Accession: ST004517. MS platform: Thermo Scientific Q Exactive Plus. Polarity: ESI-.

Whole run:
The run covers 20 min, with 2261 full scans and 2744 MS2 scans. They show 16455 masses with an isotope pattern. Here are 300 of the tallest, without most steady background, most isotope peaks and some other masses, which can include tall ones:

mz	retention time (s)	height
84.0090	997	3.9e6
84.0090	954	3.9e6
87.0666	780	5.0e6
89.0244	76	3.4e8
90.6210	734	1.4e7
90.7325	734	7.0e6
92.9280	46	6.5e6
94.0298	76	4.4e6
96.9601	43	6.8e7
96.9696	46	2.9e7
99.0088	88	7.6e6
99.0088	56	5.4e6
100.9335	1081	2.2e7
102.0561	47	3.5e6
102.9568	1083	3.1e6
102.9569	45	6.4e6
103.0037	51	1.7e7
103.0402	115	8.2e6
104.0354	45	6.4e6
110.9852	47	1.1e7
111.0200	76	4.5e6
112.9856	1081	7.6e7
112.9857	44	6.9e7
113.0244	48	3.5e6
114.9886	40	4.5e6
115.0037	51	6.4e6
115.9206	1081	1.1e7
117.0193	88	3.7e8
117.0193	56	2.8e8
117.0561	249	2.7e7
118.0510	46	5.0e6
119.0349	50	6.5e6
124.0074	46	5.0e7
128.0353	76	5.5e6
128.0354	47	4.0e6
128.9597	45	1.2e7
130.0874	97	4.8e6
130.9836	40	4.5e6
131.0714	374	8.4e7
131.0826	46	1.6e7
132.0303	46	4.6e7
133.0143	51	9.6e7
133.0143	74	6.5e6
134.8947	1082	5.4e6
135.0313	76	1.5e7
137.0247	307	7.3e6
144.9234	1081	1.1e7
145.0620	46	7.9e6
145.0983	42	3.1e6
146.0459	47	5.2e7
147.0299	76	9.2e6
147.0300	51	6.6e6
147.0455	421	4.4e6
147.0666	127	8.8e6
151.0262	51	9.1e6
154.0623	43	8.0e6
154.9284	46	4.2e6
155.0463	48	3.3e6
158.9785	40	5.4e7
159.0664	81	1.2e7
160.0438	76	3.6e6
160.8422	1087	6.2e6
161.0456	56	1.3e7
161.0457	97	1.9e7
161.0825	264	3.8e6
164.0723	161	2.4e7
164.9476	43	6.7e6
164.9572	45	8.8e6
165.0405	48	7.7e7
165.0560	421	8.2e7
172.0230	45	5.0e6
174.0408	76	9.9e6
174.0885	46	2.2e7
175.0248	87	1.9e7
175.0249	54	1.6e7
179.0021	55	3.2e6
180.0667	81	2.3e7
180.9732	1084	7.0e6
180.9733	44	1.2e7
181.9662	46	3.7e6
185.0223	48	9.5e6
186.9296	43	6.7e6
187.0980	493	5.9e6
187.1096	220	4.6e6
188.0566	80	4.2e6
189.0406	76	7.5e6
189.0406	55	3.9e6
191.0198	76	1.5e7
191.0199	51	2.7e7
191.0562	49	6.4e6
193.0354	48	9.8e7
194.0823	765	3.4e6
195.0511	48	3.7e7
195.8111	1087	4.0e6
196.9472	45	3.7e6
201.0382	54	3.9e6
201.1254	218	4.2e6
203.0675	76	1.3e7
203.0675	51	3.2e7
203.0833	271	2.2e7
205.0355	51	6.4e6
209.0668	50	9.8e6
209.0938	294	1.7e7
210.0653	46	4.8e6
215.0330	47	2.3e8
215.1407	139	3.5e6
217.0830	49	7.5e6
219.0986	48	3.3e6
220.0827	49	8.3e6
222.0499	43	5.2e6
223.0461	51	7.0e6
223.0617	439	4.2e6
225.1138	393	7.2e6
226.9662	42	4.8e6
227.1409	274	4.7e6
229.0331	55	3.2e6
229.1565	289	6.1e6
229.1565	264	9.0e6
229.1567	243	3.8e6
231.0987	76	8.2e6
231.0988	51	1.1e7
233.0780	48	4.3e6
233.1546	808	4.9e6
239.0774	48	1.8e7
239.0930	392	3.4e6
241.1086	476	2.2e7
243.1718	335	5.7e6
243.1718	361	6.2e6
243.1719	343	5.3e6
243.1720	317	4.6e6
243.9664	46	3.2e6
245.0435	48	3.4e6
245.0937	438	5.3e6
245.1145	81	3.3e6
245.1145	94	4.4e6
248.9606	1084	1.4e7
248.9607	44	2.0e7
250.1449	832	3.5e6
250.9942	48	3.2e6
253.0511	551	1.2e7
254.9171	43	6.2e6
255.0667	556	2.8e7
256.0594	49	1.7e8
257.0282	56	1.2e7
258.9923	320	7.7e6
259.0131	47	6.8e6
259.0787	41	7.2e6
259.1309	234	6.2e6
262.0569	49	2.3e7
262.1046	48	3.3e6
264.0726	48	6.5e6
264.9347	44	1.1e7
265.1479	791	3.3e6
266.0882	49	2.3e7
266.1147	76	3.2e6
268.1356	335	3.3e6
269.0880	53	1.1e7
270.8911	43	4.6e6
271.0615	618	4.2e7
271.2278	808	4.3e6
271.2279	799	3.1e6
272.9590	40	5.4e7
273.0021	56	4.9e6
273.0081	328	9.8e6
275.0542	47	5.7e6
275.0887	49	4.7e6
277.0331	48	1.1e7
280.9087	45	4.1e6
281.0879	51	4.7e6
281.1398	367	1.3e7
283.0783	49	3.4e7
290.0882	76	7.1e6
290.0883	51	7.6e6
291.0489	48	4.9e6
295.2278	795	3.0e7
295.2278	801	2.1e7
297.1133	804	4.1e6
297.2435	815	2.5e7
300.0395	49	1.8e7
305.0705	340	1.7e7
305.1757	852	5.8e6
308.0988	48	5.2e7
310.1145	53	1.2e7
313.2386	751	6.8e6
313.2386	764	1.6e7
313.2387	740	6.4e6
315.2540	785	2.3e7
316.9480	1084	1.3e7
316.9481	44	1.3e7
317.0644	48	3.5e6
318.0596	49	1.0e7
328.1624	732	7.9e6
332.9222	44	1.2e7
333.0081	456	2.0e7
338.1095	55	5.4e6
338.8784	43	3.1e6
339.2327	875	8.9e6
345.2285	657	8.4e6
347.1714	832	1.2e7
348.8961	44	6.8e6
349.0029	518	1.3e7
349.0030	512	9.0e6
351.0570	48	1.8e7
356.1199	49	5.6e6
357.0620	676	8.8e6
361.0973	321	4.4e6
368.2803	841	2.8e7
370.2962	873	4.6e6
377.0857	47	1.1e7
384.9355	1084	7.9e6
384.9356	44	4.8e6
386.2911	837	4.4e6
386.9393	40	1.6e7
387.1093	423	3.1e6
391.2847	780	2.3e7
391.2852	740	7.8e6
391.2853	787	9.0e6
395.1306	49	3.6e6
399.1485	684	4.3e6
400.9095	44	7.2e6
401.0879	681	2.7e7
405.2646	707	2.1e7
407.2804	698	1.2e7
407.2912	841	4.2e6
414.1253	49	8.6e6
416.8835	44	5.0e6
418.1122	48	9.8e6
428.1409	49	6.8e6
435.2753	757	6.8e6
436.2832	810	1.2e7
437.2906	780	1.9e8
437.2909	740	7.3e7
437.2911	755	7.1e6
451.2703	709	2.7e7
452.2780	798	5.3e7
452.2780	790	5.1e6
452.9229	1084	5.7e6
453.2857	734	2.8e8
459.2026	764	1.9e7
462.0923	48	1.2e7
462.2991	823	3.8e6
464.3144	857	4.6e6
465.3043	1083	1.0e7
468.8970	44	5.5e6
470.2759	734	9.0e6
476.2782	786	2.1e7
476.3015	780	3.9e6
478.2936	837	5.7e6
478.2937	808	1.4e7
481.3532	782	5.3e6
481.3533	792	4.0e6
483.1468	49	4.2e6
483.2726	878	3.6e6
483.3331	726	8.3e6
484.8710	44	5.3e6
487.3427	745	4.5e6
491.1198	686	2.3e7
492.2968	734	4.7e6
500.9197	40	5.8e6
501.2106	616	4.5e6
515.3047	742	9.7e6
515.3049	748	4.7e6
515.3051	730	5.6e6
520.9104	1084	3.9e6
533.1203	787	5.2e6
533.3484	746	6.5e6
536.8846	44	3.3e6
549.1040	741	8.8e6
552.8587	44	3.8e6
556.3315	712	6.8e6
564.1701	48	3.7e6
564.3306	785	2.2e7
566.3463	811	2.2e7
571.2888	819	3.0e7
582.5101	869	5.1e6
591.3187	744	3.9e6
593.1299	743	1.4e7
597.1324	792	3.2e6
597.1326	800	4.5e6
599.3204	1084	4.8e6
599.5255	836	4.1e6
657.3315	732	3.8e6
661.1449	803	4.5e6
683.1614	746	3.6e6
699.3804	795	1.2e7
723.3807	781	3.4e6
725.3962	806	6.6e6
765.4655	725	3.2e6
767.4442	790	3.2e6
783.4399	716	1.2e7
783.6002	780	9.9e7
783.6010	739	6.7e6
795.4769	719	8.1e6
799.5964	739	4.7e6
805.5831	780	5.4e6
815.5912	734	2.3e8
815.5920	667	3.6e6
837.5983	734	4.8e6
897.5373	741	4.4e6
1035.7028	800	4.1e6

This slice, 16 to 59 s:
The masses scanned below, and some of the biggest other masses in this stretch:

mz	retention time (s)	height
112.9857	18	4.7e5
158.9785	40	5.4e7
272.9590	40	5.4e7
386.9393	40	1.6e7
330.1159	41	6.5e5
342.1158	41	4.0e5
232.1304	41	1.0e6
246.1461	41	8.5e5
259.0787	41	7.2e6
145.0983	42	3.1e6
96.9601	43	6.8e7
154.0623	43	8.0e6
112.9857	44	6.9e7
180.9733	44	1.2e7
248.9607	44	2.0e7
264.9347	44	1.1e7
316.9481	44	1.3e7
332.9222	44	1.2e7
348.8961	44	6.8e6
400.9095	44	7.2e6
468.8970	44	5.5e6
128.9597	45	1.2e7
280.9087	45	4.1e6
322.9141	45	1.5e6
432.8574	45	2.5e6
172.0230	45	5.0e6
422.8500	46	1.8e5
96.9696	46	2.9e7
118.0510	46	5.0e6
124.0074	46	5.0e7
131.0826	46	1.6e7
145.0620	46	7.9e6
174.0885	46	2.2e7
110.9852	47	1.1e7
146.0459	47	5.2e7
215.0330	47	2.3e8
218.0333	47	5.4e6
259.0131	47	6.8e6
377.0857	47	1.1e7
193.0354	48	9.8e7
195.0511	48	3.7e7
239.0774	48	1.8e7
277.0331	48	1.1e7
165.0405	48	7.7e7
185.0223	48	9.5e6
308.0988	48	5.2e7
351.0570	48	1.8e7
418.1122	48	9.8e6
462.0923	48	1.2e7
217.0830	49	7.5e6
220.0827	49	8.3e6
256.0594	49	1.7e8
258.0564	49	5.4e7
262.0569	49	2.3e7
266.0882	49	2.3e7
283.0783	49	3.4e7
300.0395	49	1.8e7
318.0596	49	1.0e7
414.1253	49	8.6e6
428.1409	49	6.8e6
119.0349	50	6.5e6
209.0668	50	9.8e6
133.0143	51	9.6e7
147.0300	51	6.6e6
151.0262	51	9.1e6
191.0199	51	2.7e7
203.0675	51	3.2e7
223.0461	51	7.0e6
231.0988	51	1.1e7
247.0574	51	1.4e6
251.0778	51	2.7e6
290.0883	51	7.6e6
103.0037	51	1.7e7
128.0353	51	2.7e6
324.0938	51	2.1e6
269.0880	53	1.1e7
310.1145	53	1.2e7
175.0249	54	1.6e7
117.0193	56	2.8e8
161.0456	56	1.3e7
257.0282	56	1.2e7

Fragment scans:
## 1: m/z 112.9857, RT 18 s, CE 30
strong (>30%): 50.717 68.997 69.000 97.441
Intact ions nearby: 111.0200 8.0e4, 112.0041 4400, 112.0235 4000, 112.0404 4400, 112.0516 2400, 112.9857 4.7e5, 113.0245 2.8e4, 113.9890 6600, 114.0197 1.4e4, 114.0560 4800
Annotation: Ion formula probably C2F3O2-. A better scan would help confirm this. Much of the strong signal is not assigned to this ion.

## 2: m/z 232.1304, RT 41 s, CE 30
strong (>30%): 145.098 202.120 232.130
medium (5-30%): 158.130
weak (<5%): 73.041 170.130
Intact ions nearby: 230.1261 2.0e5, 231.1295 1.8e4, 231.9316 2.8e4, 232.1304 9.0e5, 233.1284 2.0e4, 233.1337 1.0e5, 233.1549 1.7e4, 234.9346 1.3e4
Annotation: Fragments: 202.120 C8H16N3O3-, 158.130 C7H16N3O-, 145.098 C6H13N2O2-. Tentatively Seryl-lysine, NCCCCC(NC(=O)C(N)CO)C(=O)O or a related isomer (C9H19N3O4, [M-H]-). Confidence 0.69. Likely class: Carboxylic acids and derivatives.

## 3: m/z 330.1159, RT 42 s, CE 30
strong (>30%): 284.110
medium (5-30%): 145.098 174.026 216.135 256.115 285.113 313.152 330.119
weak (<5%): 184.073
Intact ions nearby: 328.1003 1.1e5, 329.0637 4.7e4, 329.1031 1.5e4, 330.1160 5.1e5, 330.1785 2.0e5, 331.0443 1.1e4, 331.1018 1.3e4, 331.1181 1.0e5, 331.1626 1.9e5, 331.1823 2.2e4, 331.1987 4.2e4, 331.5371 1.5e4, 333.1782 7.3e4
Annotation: Precursor loses CH2O2 to 284.110, C2H2O3 to 256.115.

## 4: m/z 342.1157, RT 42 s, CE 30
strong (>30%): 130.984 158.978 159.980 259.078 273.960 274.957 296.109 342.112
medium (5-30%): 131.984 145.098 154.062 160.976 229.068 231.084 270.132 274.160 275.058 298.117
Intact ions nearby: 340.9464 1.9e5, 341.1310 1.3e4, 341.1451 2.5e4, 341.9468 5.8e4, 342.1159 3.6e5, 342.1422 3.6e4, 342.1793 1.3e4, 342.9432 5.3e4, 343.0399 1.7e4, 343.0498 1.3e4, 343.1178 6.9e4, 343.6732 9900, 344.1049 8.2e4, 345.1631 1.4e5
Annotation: Precursor loses CH2O2 to 296.109.

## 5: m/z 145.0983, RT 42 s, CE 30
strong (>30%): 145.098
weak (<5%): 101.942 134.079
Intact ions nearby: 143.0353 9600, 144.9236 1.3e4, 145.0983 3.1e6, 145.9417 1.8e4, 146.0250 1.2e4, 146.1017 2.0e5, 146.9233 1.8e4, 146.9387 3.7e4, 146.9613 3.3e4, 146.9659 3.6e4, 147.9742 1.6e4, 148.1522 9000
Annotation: Ion formula C6H13N2O2-; adduct and structure open. May be an in-source fragment.

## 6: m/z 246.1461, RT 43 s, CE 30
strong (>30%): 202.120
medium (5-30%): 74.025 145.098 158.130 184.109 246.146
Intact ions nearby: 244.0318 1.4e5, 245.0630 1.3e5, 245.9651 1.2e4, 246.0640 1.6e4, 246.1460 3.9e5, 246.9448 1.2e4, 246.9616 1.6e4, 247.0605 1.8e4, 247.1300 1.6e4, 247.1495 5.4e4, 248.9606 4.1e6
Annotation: Fragments: 202.120 C8H16N3O3-, 158.130 C7H16N3O-, 145.098 C6H13N2O2-, 74.025 C2H4NO2-. Likely Lysyl threonine, CC(O)C(NC(=O)C(N)CCCCN)C(=O)O or a close isomer (C10H21N3O4, [M-H]-). Confidence 0.72.

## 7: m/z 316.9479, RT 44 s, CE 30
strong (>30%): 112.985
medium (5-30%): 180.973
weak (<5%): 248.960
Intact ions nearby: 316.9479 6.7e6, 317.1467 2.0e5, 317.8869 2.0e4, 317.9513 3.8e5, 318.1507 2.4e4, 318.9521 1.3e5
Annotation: Likely salt cluster ion: C5HO6F6Na2-. Confidence 0.95.

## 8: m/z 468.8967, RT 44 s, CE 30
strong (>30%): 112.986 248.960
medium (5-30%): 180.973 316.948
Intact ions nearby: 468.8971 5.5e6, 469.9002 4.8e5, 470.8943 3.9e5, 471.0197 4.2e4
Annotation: Likely salt cluster ion: C7H3O10F6Na3K-. Confidence 0.67.

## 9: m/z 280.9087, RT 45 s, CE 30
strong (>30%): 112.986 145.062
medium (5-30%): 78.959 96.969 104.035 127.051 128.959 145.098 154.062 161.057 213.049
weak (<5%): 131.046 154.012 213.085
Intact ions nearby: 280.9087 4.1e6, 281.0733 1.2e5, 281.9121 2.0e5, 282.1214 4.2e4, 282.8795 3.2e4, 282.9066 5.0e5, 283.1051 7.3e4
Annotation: Likely salt cluster ion: C4H2O6F3K2-. Confidence 0.94.

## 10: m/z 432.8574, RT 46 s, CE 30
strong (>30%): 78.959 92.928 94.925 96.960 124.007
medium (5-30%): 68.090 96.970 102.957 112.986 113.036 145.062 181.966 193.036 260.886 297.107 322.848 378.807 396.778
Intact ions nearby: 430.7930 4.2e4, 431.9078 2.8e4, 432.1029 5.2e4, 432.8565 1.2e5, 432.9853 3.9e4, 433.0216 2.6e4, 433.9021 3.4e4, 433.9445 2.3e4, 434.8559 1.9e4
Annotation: Unassigned.

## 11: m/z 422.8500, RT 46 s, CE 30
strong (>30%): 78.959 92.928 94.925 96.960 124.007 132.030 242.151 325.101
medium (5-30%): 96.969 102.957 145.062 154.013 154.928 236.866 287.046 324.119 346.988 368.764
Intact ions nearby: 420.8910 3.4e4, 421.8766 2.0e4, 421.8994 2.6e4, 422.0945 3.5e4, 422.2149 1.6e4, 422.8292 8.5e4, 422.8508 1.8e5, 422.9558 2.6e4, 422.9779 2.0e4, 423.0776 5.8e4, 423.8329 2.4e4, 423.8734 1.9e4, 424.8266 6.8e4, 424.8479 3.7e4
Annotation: No annotation. The spectrum may be mixed.

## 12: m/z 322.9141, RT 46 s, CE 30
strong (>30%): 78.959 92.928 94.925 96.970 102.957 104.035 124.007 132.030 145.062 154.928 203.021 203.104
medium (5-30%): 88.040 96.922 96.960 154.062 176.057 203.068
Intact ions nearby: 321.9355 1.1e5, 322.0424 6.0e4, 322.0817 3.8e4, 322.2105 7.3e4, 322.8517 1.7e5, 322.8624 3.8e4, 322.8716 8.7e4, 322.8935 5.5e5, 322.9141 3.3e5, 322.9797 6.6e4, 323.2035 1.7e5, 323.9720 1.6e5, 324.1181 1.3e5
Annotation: No annotation. The spectrum may be mixed.

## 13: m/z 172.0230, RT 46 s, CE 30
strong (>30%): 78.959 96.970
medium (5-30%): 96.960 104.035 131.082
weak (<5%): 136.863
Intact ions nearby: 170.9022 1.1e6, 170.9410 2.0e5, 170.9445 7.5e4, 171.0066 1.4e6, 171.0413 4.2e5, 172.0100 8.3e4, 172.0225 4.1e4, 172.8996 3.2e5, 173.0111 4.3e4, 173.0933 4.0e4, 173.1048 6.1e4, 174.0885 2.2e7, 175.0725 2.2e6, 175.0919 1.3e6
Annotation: Reads as inorganic or metal-containing ion. Confidence 0.65. The spectrum may be mixed.

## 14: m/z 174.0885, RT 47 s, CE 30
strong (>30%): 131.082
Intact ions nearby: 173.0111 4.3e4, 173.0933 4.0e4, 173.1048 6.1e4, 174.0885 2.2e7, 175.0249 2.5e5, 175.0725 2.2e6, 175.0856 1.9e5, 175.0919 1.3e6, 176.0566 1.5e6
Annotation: [M-H]- of C6H13N3O3, probably Citrulline, NC(=O)NCCCC(N)C(=O)O. Confidence 0.75. Likely class: Carboxylic acids and derivatives.
Chance of each structure for C6H13N3O3 [M-H]-:
- Citrulline, NC(=O)NCCCC(N)C(=O)O: 75%
- not listed: 25%

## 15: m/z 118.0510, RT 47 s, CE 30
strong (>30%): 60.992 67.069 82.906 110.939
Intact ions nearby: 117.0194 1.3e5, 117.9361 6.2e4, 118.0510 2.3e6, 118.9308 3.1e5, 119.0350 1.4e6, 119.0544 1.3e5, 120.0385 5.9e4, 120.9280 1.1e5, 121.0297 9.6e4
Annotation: Likely formula C4H9NO3 ([M-H]-, ion C4H8NO3-). Much of the strong signal is not assigned to this ion.

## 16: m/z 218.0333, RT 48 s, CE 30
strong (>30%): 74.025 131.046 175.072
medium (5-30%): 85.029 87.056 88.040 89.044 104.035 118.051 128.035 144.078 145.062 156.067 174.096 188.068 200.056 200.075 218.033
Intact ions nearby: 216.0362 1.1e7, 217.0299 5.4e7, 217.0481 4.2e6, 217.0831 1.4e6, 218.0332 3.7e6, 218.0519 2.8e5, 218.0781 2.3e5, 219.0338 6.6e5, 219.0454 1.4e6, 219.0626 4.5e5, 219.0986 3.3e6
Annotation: Unassigned.

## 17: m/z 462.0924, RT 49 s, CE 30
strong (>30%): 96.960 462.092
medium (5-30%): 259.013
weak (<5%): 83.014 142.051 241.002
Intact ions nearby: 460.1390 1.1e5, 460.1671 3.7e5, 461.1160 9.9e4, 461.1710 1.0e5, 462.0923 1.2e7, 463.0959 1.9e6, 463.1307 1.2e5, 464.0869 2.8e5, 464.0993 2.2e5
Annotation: Fragment formulas: 259.013 C6H11O9S-, 142.051 C6H8NO3-, 96.960 HO4S-. Tentatively beta-Galp3S-(1->3-)-GalpNAc, CC(=O)NC1C(O)OC(CO)C(O)C1OC1OC(CO)C(O)C(OS(=O)(=O)O)C1O or a related isomer (C14H25NO14S, [M-H]-). Confidence 0.51. Likely class: Organooxygen compounds.
Chance of each structure for C14H25NO14S [M-H]-:
- beta-Galp3S-(1->3-)-GalpNAc, CC(=O)NC1C(O)OC(CO)C(O)C1OC1OC(CO)C(O)C(OS(=O)(=O)O)C1O: 37%
- CC(=O)NC1C(OC2C(O)C(O)OC(CO)C2O)OC(CO)C(O)C1OS(=O)(=O)O: 4%
- not listed: 59%

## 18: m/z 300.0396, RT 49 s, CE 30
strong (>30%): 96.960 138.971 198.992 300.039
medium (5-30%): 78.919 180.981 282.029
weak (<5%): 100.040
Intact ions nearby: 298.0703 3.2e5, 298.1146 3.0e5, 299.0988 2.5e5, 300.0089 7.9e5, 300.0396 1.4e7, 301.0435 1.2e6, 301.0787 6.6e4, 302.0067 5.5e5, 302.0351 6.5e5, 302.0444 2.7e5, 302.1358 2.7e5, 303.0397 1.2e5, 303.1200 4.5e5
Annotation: Fragment formulas: 198.992 C4H7O7S-, 96.960 HO4S-. [M-H]- of C8H15NO9S, probably N-Acetylglucosamine 6-sulfate, CC(=O)NC1C(O)OC(COS(=O)(=O)O)C(O)C1O. Confidence 0.71. Likely class: Organooxygen compounds.
Chance of each structure for C8H15NO9S [M-H]-:
- N-Acetylglucosamine 6-sulfate, CC(=O)NC1C(O)OC(COS(=O)(=O)O)C(O)C1O: 71%
- N-Acetylgalactosamine 6-sulfate, CC(=O)NC(C=O)C(O)C(O)C(O)COS(=O)(=O)O: 3%
- not listed: 26%

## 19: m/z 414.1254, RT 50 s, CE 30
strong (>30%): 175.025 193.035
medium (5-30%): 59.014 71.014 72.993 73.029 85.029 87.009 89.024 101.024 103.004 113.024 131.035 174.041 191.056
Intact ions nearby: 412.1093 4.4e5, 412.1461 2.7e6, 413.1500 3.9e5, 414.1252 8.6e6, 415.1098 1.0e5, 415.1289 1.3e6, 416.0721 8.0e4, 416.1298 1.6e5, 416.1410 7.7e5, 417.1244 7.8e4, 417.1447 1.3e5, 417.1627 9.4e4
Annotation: Fragment formulas: 193.035 C6H9O7-, 175.025 C6H7O6-, 113.024 C5H5O3-, 87.009 C3H3O3-, 72.993 C2HO3-, 59.014 C2H3O2-. Ion formula probably C14H24NO13-. Confidence 0.65.

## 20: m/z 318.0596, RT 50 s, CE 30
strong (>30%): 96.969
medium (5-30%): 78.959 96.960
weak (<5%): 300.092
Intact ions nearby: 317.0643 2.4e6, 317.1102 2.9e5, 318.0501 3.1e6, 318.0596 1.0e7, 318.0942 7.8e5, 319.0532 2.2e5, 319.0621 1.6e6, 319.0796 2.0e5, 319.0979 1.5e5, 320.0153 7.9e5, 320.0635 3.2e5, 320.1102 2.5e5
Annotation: Assigned product ions: 96.969 H2O4P-, 78.959 O3P-. [M-H]- of C8H18NO10P; best candidate, uncertain: O=C(O)C(COP(=O)(O)O)NCC(O)C(O)C(O)CO. Confidence 0.53.
Chance of each structure for C8H18NO10P [M-H]-:
- O=C(O)C(COP(=O)(O)O)NCC(O)C(O)C(O)CO: 53%
- not listed: 47%

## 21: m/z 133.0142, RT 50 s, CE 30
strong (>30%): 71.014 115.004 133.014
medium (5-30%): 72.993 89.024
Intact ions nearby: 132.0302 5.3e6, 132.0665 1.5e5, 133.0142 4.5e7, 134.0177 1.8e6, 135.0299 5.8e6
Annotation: Assigned product ions: 115.004 C4H3O4-, 72.993 C2HO3-, 71.014 C3H3O2-. [M-H]- of C4H6O5, probably Malic acid, O=C(O)CC(O)C(=O)O. Confidence 0.83. Likely class: Hydroxy acids and derivatives.
Chance of each structure for C4H6O5 [M-H]-:
- Malic acid, O=C(O)CC(O)C(=O)O: 83%
- 2,3-dihydroxy-4-oxobutanoic acid, O=CC(O)C(O)C(=O)O: 3%
- not listed: 14%

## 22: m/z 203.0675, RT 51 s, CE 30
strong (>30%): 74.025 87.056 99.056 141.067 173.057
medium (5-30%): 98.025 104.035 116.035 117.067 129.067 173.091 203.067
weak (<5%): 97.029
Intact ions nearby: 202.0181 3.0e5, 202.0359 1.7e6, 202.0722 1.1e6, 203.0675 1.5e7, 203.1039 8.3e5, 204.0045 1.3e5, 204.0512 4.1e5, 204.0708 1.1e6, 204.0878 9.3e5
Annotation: Assigned product ions: 173.057 C6H9N2O4-, 99.056 C4H7N2O-, 87.056 C3H7N2O-, 74.025 C2H4NO2-. Tentatively 2-[(2-acetamidoacetyl)amino]-3-hydroxypropanoic acid, CC(=O)NCC(=O)NC(CO)C(=O)O or a related isomer (C7H12N2O5, [M-H]-). Confidence 0.67. Likely class: Carboxylic acids and derivatives.

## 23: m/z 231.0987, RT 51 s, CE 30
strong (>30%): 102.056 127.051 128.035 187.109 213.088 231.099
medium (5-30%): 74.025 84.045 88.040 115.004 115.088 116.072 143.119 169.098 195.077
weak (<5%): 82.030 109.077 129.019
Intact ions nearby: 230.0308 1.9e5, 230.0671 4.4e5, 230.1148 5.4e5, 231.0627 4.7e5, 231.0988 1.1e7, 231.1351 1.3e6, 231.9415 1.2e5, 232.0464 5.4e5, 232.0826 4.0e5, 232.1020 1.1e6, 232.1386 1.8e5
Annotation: Assigned product ions: 213.088 C9H13N2O4-, 187.109 C8H15N2O3-, 128.035 C5H6NO3-. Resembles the [M-H]- spectrum of Val-Glu (CC(C)C(N)C(=O)NC(CCC(=O)O)C(=O)O, m/z 245.1143); the precursor differs by -CH2. Ion C9H15N2O5-, neutral C9H16N2O5. Treat the relationship as a lead only.

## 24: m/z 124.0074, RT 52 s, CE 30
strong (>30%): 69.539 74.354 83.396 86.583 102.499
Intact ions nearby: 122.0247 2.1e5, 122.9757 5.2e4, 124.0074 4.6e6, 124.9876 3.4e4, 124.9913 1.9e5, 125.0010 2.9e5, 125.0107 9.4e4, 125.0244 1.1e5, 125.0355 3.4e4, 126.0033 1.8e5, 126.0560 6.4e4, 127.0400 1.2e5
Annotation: Ion formula C2H6NO3S-; adduct and structure open. A better scan would help confirm this. Much of the strong signal is not assigned to this ion.

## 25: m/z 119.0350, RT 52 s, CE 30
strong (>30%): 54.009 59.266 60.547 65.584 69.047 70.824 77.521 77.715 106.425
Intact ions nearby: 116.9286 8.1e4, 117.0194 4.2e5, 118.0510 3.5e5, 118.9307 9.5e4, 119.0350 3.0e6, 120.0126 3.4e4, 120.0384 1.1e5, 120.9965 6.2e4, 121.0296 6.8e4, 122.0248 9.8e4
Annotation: Ion formula probably C4H7O4-. May be an in-source fragment. Much of the strong signal is not assigned to this ion.

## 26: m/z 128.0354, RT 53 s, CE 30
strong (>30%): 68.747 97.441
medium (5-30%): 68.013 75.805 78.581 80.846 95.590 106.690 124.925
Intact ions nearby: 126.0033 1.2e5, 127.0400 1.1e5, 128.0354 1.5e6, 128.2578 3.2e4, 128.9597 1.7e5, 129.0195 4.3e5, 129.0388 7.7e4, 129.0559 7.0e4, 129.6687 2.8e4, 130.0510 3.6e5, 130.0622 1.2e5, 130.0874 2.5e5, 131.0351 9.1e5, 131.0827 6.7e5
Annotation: Appears at about the same time as scan 23, which has this ion among its fragments, so it may be a piece broken off in the ion source. From this scan alone: Ion formula C5H6NO3-; adduct and structure open. May be an in-source fragment. Much of the strong signal is not assigned to this ion.

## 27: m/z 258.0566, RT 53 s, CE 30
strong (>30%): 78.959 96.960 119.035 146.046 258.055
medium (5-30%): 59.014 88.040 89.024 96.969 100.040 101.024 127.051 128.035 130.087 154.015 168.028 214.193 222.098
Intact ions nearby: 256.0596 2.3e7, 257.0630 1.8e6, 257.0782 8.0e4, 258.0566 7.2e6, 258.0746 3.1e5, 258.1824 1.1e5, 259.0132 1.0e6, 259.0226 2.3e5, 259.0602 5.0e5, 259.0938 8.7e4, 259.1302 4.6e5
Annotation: Likely formula C8H15NO6 ([M+Cl]-, ion C8H15ClNO6-). The selected precursor is its M+2 isotope peak. Confidence 0.70.

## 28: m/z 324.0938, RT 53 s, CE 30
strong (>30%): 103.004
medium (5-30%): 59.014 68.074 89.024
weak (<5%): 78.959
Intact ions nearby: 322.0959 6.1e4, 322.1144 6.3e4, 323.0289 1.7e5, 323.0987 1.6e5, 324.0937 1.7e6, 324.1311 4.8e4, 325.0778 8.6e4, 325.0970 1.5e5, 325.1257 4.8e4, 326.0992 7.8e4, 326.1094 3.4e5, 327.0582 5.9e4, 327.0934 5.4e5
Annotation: Assigned product ions: 103.004 C3H3O4-, 89.024 C3H5O3-, 59.014 C2H3O2-. Likely formula C11H19NO10 ([M-H]-, ion C11H18NO10-). Confidence 0.85.

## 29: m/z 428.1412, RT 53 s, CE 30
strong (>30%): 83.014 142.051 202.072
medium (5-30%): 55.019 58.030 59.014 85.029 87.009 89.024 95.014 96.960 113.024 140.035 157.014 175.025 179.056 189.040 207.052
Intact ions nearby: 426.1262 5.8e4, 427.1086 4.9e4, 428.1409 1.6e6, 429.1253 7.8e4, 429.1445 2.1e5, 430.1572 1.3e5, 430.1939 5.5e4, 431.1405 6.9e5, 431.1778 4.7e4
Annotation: Fragments: 202.072 C8H12NO5-, 189.040 C7H9O6-, 142.051 C6H8NO3-, 87.009 C3H3O3-, 85.029 C4H5O2-, 83.014 C4H3O2-. Tentatively Glycan Lacto-N-biose, CC(=O)NC1C(O)OC(CO)C(O)C1OC1OC(CO)C(O)C(O)C1O or a related isomer (C14H25NO11, [M+HCOO]-). Confidence 0.53.

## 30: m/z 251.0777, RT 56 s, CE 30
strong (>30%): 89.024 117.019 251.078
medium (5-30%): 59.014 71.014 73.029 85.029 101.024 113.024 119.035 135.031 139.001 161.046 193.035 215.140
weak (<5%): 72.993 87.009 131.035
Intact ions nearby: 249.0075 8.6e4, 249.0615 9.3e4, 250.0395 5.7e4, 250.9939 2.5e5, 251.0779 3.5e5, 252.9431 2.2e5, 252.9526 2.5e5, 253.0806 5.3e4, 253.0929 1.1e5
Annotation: Ion formula probably C9H15O8-. This ion alone may not settle the call. Confidence 0.89.

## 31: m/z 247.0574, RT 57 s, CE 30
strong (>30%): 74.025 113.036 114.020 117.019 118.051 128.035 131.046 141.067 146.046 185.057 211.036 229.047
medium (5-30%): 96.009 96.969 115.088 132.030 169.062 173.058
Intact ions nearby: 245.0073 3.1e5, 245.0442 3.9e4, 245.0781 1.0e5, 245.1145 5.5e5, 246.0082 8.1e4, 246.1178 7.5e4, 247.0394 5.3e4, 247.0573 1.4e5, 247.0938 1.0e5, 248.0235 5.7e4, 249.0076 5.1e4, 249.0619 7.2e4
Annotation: Assigned product ions: 211.036 C8H7N2O5-, 185.057 C7H9N2O4-, 131.046 C4H7N2O3-, 113.036 C4H5N2O2-. Ion formula C8H11N2O7-; adduct and structure open. Confidence 0.99.

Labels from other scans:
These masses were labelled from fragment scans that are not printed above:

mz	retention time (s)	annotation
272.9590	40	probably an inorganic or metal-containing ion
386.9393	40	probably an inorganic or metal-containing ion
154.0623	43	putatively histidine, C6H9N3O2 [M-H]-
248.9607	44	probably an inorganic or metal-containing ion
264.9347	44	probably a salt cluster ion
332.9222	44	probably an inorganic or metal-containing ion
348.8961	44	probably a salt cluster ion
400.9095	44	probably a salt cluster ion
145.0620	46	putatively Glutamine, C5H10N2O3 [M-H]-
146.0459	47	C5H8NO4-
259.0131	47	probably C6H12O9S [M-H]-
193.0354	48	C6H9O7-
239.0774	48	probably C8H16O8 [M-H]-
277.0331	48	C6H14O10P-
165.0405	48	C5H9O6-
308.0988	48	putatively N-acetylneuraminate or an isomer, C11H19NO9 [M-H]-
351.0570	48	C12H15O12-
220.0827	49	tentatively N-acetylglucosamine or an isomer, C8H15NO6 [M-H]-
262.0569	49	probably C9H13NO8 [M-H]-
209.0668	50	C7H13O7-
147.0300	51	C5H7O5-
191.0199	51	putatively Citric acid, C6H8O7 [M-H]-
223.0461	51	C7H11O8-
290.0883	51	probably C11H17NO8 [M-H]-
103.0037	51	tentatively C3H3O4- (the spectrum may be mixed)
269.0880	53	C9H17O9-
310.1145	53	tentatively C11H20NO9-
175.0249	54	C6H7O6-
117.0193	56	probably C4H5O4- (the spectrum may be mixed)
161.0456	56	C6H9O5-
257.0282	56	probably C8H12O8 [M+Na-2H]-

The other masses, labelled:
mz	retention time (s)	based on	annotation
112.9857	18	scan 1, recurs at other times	tentatively C2F3O2- (the spectrum may be mixed) (perhaps background, or a peak's tail)
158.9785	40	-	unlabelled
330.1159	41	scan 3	unlabelled
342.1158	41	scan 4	unlabelled
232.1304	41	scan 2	tentatively Seryl-lysine or an isomer, C9H19N3O4 [M-H]-
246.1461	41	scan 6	likely Lysyl threonine or an isomer, C10H21N3O4 [M-H]-
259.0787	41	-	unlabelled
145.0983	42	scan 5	probably C6H13N2O2-
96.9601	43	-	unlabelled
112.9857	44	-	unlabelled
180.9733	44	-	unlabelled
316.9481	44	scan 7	probably a salt cluster ion
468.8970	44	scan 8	probably a salt cluster ion
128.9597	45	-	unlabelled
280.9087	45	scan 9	probably a salt cluster ion
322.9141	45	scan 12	unlabelled
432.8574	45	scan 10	unlabelled
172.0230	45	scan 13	probably an inorganic or metal-containing ion
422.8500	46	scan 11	unlabelled
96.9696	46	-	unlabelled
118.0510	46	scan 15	probably C4H9NO3 [M-H]- (the spectrum may be mixed)
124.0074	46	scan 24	probably C2H6NO3S- (the spectrum may be mixed)
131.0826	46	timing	probably an in-source fragment of the molecule that gives 174.0885 (likely Citrulline)
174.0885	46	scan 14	likely Citrulline, C6H13N3O3 [M-H]-
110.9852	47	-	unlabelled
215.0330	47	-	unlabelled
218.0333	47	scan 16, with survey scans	probably an isotope peak of 215.0330
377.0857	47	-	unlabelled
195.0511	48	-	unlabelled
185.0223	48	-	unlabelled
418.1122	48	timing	probably [M+Cl]- of the molecule that gives 428.1409 (tentatively Glycan Lacto-N-biose or an isomer)
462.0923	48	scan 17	tentatively beta-Galp3S-(1->3-)-GalpNAc or an isomer, C14H25NO14S [M-H]-
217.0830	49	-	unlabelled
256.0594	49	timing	probably [M+Cl]- of the molecule that gives 220.0827 (tentatively N-acetylglucosamine or an isomer)
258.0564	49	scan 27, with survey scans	probably an isotope peak of 256.0594
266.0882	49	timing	probably [M+HCOO]- of the molecule that gives 220.0827 (tentatively N-acetylglucosamine or an isomer)
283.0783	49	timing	probably [M+NO3]- of the molecule that gives 220.0827 (tentatively N-acetylglucosamine or an isomer)
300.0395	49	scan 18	likely N-Acetylglucosamine 6-sulfate, C8H15NO9S [M-H]-
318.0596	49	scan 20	tentatively O=C(O)C(COP(=O)(O)O)NCC(O)C(O)C(O)CO, C8H18NO10P [M-H]-
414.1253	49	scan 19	tentatively C14H24NO13-
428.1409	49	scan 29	tentatively Glycan Lacto-N-biose or an isomer, C14H25NO11 [M+HCOO]-
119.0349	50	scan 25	tentatively C4H7O4- (the spectrum may be mixed)
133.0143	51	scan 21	likely Malic acid, C4H6O5 [M-H]-
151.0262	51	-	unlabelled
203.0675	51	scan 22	tentatively 2-[(2-acetamidoacetyl)amino]-3-hydroxypropanoic acid or an isomer, C7H12N2O5 [M-H]-
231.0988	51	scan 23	probably C9H16N2O5 [M-H]-
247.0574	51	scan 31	C8H11N2O7-
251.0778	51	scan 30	tentatively C9H15O8-
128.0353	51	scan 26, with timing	C5H6NO3-, probably an in-source fragment of the molecule that gives 231.0988 (C9H16N2O5)
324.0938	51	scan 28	probably C11H19NO10 [M-H]-

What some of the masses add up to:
- At 46 s, 2 masses probably come from one molecule, likely Citrulline (C6H13N3O3): 174.0885 [M-H]- and 131.0826 fragment.
- At 49 s, 2 masses probably come from one molecule, tentatively Glycan Lacto-N-biose or an isomer (C14H25NO11): 428.1409 [M+HCOO]- and 418.1122 [M+Cl]-.
- At 49 s, 4 masses probably come from one molecule, tentatively N-acetylglucosamine or an isomer (C8H15NO6): 220.0827 [M-H]-, 266.0882 [M+HCOO]-, 256.0594 [M+Cl]- and 283.0783 [M+NO3]-.
- At 51 s, 2 masses probably come from one molecule, C9H16N2O5: 231.0988 [M-H]- and 128.0353 fragment.